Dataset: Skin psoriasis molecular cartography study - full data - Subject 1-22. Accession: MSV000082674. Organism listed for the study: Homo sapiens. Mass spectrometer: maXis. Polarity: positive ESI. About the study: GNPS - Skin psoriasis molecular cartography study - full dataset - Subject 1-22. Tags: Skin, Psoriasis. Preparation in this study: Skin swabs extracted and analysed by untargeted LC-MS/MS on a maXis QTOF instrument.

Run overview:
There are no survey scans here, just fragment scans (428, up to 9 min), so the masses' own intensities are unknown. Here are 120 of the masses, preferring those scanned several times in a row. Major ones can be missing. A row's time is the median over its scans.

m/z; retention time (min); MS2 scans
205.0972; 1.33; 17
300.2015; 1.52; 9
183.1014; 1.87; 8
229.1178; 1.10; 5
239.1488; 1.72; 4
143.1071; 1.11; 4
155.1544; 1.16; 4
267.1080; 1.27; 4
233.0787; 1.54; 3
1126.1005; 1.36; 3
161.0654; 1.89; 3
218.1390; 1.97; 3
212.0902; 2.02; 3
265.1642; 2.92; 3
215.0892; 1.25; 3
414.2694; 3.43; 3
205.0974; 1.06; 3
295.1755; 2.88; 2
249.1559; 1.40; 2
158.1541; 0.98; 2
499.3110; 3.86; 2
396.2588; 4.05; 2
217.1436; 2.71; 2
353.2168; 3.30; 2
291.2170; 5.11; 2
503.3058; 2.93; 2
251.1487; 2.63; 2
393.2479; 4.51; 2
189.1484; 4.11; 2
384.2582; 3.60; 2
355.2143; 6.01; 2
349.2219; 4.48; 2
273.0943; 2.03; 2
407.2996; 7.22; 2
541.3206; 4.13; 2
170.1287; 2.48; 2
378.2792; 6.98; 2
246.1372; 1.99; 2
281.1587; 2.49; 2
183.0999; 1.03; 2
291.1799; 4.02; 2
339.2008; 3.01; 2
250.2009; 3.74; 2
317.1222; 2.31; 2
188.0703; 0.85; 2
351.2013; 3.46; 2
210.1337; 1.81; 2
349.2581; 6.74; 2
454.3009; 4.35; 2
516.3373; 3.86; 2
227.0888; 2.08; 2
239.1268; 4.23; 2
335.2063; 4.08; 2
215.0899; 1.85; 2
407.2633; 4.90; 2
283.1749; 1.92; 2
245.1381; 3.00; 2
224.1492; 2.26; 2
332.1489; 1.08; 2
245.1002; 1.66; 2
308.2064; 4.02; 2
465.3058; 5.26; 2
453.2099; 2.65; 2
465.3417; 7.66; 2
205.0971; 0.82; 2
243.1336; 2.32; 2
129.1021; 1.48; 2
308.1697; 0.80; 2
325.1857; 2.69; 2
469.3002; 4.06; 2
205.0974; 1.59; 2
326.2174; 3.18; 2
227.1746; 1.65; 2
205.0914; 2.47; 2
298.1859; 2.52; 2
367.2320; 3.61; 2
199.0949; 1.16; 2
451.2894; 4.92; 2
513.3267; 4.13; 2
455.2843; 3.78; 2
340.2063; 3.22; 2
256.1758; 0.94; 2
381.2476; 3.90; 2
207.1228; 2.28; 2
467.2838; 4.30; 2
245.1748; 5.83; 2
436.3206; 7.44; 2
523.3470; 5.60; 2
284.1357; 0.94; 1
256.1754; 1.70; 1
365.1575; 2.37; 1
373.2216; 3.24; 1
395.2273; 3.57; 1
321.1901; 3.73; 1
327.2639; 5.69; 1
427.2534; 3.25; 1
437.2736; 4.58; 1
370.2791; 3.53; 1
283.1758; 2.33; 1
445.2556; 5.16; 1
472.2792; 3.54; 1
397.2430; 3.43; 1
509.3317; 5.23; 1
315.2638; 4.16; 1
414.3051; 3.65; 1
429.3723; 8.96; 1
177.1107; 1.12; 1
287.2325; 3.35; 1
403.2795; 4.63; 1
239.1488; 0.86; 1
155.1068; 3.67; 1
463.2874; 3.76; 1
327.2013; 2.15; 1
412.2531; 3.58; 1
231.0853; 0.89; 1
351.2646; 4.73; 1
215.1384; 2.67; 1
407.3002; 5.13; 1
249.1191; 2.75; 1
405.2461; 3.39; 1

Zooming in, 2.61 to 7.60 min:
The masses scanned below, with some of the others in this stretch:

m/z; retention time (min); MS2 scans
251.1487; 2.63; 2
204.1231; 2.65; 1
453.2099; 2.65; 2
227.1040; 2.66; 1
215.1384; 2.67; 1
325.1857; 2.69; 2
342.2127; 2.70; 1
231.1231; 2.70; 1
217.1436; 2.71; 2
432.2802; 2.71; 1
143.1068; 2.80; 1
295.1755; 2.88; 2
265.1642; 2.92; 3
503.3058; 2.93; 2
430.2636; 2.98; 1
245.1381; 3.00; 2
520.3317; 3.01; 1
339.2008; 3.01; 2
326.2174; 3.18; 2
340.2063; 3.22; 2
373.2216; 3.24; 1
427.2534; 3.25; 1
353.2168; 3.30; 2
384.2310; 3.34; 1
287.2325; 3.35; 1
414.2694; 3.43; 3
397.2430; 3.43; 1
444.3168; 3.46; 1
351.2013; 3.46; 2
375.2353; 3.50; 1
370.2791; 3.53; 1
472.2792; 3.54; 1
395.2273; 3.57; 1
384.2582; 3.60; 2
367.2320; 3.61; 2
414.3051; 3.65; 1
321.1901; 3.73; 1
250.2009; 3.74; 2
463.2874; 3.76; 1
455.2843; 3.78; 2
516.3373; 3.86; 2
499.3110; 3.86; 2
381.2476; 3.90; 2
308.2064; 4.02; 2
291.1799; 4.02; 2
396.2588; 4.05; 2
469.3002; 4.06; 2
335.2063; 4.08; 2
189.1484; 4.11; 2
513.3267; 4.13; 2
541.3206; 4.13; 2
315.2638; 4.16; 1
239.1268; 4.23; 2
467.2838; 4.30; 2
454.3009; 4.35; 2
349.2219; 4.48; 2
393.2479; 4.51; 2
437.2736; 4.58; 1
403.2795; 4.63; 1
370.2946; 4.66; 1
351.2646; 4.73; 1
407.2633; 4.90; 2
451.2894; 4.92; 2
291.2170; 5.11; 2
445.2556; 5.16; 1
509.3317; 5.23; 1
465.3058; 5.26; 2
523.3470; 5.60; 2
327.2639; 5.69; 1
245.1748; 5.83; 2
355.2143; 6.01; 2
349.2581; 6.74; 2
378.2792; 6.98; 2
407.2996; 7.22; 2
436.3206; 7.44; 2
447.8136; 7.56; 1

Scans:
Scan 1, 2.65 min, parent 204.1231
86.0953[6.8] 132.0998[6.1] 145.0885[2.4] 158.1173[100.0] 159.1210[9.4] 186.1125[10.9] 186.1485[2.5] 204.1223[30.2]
Tentative composition C9H18NO4+. Another ion of the same compound would help confirm this. Estimated probability 0.83.
Peak assignments:
- 158.1173 C8H16NO2+ loss of CH2O2
- 186.1125 C9H16NO3+ loss of H2O
- 204.1223 precursor

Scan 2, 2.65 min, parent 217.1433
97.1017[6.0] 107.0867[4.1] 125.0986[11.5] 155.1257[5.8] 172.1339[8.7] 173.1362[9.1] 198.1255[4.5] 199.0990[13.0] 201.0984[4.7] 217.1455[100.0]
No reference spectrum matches. No formula scored well. Low-mass fragments fit 172.1339 C9H18NO2+, 97.1017 C7H13+.

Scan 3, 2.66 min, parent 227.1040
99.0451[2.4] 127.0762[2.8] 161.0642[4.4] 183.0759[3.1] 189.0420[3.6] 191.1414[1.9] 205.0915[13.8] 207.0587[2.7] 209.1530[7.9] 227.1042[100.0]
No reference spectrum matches. No formula scored well. Low-mass fragments fit 127.0762 C7H11O2+, 99.0451 C5H7O2+.

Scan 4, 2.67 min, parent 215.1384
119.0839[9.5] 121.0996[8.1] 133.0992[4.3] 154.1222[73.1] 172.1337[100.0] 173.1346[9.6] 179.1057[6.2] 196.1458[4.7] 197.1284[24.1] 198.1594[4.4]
Tentatively Dethiobiotin, CC1NC(=O)NC1CCCCCC(=O)O (C10H18N2O3, [M+H]+). This scan alone may not settle the call. Estimated probability 0.69.
Possible structures for C10H18N2O3 [M+H]+ (probability):
- Dethiobiotin, CC1NC(=O)NC1CCCCCC(=O)O: 0.69
- none of these: 0.31
Peak assignments:
- 154.1222 C9H16NO+ loss of CH3NO2
- 172.1337 C9H18NO2+ loss of HNCO
- 197.1284 C10H17N2O2+ loss of H2O

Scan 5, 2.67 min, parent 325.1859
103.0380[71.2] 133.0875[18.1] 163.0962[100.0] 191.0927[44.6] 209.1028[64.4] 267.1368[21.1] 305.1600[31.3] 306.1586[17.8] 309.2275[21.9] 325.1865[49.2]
Possibly a dimer of the ion at 163.0962. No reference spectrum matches. No formula scored well. Low-mass fragments fit 103.0380 C4H7O3+.

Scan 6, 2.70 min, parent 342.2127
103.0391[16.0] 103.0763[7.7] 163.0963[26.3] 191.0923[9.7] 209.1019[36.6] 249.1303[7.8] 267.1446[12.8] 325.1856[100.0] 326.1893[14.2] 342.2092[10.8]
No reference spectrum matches. Candidate ion formulas, none certain: C14H32NO8+, score 0.67. The first would be C14H28O8 as [M+NH4]+. Assuming C14H32NO8+: peaks explained: 325.1856 C14H29O8+, 267.1446 C11H23O7+, 209.1019 C8H17O6+, 163.0963 C7H15O4+, 103.0763 C5H11O2+, 103.0391 C4H7O3+. Neutral losses: NH3 to 325.1856.

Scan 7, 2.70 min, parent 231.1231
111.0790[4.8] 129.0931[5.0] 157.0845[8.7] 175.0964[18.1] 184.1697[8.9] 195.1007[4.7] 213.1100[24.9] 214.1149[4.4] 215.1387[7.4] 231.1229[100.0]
Tentative composition C11H19O5+.

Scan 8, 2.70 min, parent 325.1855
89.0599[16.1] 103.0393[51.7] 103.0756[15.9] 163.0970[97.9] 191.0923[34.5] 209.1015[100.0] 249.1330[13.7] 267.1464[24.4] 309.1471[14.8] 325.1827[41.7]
Possibly a dimer of the ion at 163.0970. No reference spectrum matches. Candidate ion formulas, none certain: C14H29O8+, score 0.66. The first would be C14H28O8 as [M+H]+. Assuming C14H29O8+: assigned product ions: 249.1330 C11H21O6+, 209.1015 C8H17O6+, 191.0923 C8H15O5+, 163.0970 C7H15O4+, 103.0756 C5H11O2+, 103.0393 C4H7O3+, 89.0599 C4H9O2+.

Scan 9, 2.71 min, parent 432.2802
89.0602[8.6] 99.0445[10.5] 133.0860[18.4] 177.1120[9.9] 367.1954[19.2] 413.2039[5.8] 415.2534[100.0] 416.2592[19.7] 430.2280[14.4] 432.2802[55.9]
[M+NH4]+ of C18H38O10, probably Nonaethylene glycol, OCCOCCOCCOCCOCCOCCOCCOCCOCCO. Estimated probability 0.82. Class: Organooxygen compounds.
Possible structures for C18H38O10 [M+NH4]+ (probability):
- Nonaethylene glycol, OCCOCCOCCOCCOCCOCCOCCOCCOCCO: 0.82
- none of these: 0.18
Peak assignments:
- 89.0602 C4H9O2+ (*CCOCCO)
- 99.0445 C5H7O2+
- 133.0860 C6H13O3+ (*CCOCCOCCO)
- 177.1120 C8H17O4+ (*CCOCCOCCOCCO)
- 415.2534 C18H39O10+ loss of NH3
- 432.2802 precursor

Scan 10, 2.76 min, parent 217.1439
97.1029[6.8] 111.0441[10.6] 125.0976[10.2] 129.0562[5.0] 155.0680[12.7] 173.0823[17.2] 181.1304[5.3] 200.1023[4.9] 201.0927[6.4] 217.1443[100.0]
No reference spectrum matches. No formula scored well.

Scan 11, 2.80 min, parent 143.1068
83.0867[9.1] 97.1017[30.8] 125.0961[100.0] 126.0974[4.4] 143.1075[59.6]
Ion C8H15O2+, likely [M+H]+ of C8H14O2; structure open. Estimated probability 0.98. Class: Lactones.
Possible structures for C8H14O2 [M+H]+ (probability):
- CCCC1CCCC(=O)O1: 0.21
- gamma-Octanolactone, CCCCC1CCC(=O)O1: 0.12
- none of these: 0.67
Peak assignments:
- 83.0867 C6H11+ loss of C2H4O2
- 97.1017 C7H13+ loss of CH2O2
- 125.0961 C8H13O+ loss of H2O
- 143.1075 precursor

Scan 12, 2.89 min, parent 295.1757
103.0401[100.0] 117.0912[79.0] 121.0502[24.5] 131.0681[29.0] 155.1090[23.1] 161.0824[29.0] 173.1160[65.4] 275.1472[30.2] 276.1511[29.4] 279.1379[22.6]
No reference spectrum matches. Candidate ion formulas, none certain: C13H27O7+, score 0.48.

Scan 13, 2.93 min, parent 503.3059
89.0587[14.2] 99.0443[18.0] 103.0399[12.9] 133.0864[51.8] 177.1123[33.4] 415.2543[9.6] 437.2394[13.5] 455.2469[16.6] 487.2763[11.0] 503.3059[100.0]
[M+H]+ of C22H46O12, probably undecaethylene glycol, OCCOCCOCCOCCOCCOCCOCCOCCOCCOCCOCCO. Estimated probability 0.75. Class: Organooxygen compounds.
Possible structures for C22H46O12 [M+H]+ (probability):
- undecaethylene glycol, OCCOCCOCCOCCOCCOCCOCCOCCOCCOCCOCCO: 0.75
- none of these: 0.25
Peak assignments:
- 89.0587 C4H9O2+ (*CCOCCO)
- 99.0443 C5H7O2+
- 103.0399 C4H7O3+
- 133.0864 C6H13O3+ (*CCOCCOCCO)
- 177.1123 C8H17O4+ (*CCOCCOCCOCCO)
- 415.2543 C18H39O10+ (*OCCOCCOCCOCCOCCOCCOCCOCCOCCO)
- 437.2394 C20H37O10+
- 455.2469 C20H39O11+
- 487.2763 C21H43O12+ loss of CH4
- 503.3059 precursor

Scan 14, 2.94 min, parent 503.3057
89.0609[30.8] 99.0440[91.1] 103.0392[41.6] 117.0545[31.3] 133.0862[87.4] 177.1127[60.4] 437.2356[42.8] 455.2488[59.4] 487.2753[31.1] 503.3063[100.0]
[M+H]+ of C22H46O12, probably undecaethylene glycol, OCCOCCOCCOCCOCCOCCOCCOCCOCCOCCOCCO. Estimated probability 0.83.
Possible structures for C22H46O12 [M+H]+ (probability):
- undecaethylene glycol, OCCOCCOCCOCCOCCOCCOCCOCCOCCOCCOCCO: 0.83
- none of these: 0.17
Peak assignments:
- 99.0440 C5H7O2+
- 103.0392 C4H7O3+
- 117.0545 C5H9O3+
- 133.0862 C6H13O3+ (*CCOCCOCCO)
- 177.1127 C8H17O4+ (*CCOCCOCCOCCO)
- 437.2356 C20H37O10+
- 455.2488 C20H39O11+
- 487.2753 C21H43O12+ loss of CH4
- 503.3063 precursor

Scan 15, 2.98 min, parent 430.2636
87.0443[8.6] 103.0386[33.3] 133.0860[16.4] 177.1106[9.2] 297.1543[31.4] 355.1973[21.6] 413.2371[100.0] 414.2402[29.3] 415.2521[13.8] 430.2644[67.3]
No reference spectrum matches. Candidate ion formulas, none certain: C22H40NO5S+, score 0.09. Neutral losses: NH3 to 413.2371. Low-mass fragments fit 103.0386 C4H7O3+, 87.0443 C4H7O2+.

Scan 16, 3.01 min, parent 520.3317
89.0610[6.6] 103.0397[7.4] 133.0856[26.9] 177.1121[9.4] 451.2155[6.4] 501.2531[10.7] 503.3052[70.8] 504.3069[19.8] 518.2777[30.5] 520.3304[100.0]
Elutes with scan 13, and the two masses fit one molecule, C22H46O12, as [M+H]+ there and [M+NH4]+ here. Tentatively undecaethylene glycol, OCCOCCOCCOCCOCCOCCOCCOCCOCCOCCOCCO (C22H46O12, [M+NH4]+). Estimated probability 0.60.
Possible structures for C22H46O12 [M+NH4]+ (probability):
- undecaethylene glycol, OCCOCCOCCOCCOCCOCCOCCOCCOCCOCCOCCO: 0.60
- none of these: 0.40
Peak assignments:
- 103.0397 C4H7O3+
- 133.0856 C6H13O3+
- 177.1121 C8H17O4+
- 503.3052 C22H47O12+ loss of NH3
- 520.3304 precursor

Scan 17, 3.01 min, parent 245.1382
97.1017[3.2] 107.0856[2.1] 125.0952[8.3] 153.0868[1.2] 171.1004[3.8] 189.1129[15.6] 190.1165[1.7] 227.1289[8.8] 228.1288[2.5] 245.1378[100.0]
Ion formula C12H21O5+; adduct and structure open. Estimated probability 0.96.
Peak assignments:
- 97.1017 C7H13+
- 107.0856 C8H11+
- 125.0952 C8H13O+
- 171.1004 C9H15O3+ loss of C3H6O2
- 189.1129 C9H17O4+ loss of C3H4O
- 227.1289 C12H19O4+ loss of H2O
- 245.1378 precursor

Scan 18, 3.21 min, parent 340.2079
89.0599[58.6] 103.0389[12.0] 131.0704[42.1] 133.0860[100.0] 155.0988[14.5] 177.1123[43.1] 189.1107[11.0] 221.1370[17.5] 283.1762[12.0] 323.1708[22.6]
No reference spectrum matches. No formula scored well. Low-mass fragments fit 103.0389 C4H7O3+, 89.0599 C4H9O2+. Possible markers: 89.0599 (polyethylene glycol unit).

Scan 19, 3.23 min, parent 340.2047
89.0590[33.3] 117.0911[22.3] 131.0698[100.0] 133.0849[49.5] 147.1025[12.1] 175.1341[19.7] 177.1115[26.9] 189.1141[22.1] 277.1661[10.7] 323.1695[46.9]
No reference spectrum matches. No formula scored well. Low-mass fragments fit 89.0590 C4H9O2+. Possible markers: 89.0590 (polyethylene glycol unit).

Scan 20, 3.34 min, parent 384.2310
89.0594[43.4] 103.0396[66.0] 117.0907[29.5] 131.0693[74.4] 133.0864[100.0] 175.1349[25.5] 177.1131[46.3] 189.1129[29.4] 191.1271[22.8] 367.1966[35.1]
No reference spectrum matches. No formula scored well. Low-mass fragments fit 133.0864 C6H13O3+, 103.0396 C4H7O3+, 89.0594 C4H9O2+. Possible markers: 133.0864 (polyethylene glycol unit), 89.0594 (polyethylene glycol unit).

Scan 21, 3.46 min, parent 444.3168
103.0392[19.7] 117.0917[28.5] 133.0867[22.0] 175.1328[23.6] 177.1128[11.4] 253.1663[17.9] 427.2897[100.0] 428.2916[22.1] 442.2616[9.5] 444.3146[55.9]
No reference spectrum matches. No formula scored well. Neutral losses: NH3 to 427.2897. Low-mass fragments fit 117.0917 C6H13O2+, 103.0392 C4H7O3+.

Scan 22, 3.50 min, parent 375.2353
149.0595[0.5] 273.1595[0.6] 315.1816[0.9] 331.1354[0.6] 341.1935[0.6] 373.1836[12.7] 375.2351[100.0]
Ion formula C17H36NaO7+; adduct and structure open. Another ion of the same compound would help confirm this.

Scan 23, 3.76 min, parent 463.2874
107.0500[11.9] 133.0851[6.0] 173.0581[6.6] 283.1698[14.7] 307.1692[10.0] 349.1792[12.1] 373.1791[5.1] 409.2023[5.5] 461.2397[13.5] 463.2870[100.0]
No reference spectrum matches. No formula scored well. Low-mass fragments fit 107.0500 C7H7O+.

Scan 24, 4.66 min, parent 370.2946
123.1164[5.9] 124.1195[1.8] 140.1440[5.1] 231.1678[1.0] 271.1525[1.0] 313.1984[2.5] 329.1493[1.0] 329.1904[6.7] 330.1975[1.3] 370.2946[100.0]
Tentative composition C21H40NO4+.

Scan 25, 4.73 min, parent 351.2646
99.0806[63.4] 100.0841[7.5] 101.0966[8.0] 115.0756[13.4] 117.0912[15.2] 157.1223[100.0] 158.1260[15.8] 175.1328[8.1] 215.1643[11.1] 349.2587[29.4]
Tentative composition C18H37O6+. What was isolated is the M+2 isotope of that ion. Estimated probability 0.70.

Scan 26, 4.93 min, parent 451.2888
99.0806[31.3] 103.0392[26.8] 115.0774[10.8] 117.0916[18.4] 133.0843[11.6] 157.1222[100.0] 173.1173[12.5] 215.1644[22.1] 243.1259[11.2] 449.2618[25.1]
Ion C22H43O9+, likely [M+H]+ of C22H42O9; structure open. This scan alone may not settle the call. Estimated probability 0.82.
Peak assignments:
- 99.0806 C6H11O+
- 103.0392 C4H7O3+
- 117.0916 C6H13O2+
- 157.1222 C9H17O2+
- 173.1173 C9H17O3+
- 215.1644 C12H23O3+

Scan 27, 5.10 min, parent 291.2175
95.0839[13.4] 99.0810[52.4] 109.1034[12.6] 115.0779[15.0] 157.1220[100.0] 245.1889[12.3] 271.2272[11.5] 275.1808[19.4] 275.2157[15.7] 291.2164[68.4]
Tentative composition C15H31O5+. This scan alone may not settle the call. Estimated probability 0.79.
Peak assignments:
- 99.0810 C6H11O+
- 157.1220 C9H17O2+
- 291.2164 precursor

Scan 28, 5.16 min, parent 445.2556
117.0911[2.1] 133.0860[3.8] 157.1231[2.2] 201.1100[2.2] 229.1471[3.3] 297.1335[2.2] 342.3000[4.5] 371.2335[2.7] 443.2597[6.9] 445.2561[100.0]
Tentative composition C21H42KO7+. Another ion of the same compound would help confirm this.

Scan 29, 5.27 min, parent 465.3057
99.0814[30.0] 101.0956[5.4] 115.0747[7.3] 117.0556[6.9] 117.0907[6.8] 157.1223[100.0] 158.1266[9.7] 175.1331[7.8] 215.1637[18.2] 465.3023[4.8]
Tentative composition C23H45O9+. Estimated probability 0.76.
Peak assignments:
- 99.0814 C6H11O+
- 101.0956 C6H13O+
- 115.0747 C6H11O2+
- 117.0556 C5H9O3+
- 117.0907 C6H13O2+
- 157.1223 C9H17O2+
- 175.1331 C9H19O3+
- 215.1637 C12H23O3+
- 465.3023 precursor

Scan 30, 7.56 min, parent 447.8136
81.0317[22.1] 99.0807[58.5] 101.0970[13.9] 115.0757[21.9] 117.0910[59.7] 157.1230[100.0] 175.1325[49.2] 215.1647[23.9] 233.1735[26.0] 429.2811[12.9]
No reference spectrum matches. No formula scored well. Low-mass fragments fit 157.1230 C9H17O2+, 101.0970 C6H13O+.

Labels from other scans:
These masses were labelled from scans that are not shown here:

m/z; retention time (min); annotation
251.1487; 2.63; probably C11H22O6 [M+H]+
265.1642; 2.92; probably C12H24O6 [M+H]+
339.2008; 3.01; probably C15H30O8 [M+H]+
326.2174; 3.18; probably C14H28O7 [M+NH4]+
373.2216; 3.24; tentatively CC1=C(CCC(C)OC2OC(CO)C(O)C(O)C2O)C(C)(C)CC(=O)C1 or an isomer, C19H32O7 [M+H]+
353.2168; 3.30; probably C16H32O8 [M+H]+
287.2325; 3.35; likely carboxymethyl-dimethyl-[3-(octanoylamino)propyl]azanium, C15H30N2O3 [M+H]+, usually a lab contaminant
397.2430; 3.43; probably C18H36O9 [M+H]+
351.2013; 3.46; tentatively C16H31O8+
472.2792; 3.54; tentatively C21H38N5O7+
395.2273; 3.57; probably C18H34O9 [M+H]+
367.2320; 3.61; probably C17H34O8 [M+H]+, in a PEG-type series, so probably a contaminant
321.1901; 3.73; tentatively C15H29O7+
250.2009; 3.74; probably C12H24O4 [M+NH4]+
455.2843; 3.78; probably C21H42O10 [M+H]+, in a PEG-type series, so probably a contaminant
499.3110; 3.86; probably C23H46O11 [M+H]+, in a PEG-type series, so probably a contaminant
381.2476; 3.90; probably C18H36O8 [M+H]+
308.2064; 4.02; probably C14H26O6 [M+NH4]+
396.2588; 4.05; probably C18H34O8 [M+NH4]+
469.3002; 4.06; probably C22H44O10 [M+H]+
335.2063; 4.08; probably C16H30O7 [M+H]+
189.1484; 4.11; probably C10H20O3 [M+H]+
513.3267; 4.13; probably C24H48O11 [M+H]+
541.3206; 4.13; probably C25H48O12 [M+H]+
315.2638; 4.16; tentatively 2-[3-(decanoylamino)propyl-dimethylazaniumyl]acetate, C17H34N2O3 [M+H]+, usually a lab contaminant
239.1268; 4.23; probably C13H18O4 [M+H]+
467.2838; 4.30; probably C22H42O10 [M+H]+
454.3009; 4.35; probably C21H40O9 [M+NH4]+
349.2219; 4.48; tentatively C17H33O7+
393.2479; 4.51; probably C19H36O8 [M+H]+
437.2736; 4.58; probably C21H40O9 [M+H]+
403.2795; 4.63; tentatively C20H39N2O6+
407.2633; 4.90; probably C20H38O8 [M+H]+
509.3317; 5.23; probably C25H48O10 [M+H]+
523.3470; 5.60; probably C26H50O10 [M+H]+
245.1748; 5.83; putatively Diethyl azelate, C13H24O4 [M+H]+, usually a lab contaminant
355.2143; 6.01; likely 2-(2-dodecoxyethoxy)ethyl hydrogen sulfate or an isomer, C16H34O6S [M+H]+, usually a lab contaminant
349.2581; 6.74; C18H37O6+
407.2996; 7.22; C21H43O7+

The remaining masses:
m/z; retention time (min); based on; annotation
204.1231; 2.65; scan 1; tentatively C9H18NO4+
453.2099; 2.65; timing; probably [M+K]+ of the molecule that gives 432.2802 (likely Nonaethylene glycol), usually a lab contaminant
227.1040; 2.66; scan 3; not assigned
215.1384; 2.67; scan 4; tentatively Dethiobiotin, C10H18N2O3 [M+H]+
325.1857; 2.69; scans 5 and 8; not assigned
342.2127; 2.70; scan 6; not assigned
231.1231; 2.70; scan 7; tentatively C11H19O5+
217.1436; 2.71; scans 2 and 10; not assigned
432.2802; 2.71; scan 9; likely Nonaethylene glycol, C18H38O10 [M+NH4]+, usually a lab contaminant
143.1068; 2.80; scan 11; probably C8H14O2 [M+H]+
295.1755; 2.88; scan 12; not assigned
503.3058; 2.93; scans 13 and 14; likely undecaethylene glycol, C22H46O12 [M+H]+, usually a lab contaminant
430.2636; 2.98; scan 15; not assigned
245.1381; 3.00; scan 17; C12H21O5+
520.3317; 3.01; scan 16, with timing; probably [M+NH4]+ of the molecule that gives 503.3058 (likely undecaethylene glycol), usually a lab contaminant
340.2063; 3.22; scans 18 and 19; not assigned
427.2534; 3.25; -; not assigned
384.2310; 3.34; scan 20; not assigned
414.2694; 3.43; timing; probably [M+NH4]+ of the molecule that gives 397.2430 (C18H36O9)
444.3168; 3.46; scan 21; not assigned
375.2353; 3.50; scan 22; probably C17H36NaO7+
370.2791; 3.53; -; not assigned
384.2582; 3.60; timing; probably [M+NH4]+ of the molecule that gives 367.2320 (C17H34O8), in a PEG-type series, so probably a contaminant
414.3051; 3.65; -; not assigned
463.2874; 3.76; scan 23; not assigned
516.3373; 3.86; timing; probably [M+NH4]+ of the molecule that gives 499.3110 (C23H46O11), in a PEG-type series, so probably a contaminant
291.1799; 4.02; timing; probably [M+H]+ of the molecule that gives 308.2064 (C14H26O6)
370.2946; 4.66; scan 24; tentatively C21H40NO4+
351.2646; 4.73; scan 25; perhaps an isotope peak of C18H37O6+
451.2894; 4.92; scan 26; probably C22H42O9 [M+H]+
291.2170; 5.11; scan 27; tentatively C15H31O5+
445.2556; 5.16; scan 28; tentatively C21H42KO7+
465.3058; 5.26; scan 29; tentatively C23H45O9+
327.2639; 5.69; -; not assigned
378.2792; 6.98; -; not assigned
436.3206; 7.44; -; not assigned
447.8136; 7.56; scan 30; not assigned

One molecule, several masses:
- At 2.71 min, 2 masses probably come from one molecule, likely Nonaethylene glycol (C18H38O10), usually a lab contaminant: 432.2802 [M+NH4]+ and 453.2099 [M+K]+.
- At 2.93 min, 2 masses probably come from one molecule, likely undecaethylene glycol (C22H46O12), usually a lab contaminant: 503.3058 [M+H]+ and 520.3317 [M+NH4]+.
- At 3.43 min, 2 masses probably come from one molecule, C18H36O9: 397.2430 [M+H]+ and 414.2694 [M+NH4]+.
- At 3.61 min, 2 masses probably come from one molecule, C17H34O8, in a PEG-type series, so probably a contaminant: 367.2320 [M+H]+ and 384.2582 [M+NH4]+.
- At 3.86 min, 2 masses probably come from one molecule, C23H46O11, in a PEG-type series, so probably a contaminant: 499.3110 [M+H]+ and 516.3373 [M+NH4]+.
- At 4.02 min, 2 masses probably come from one molecule, C14H26O6: 308.2064 [M+NH4]+ and 291.1799 [M+H]+.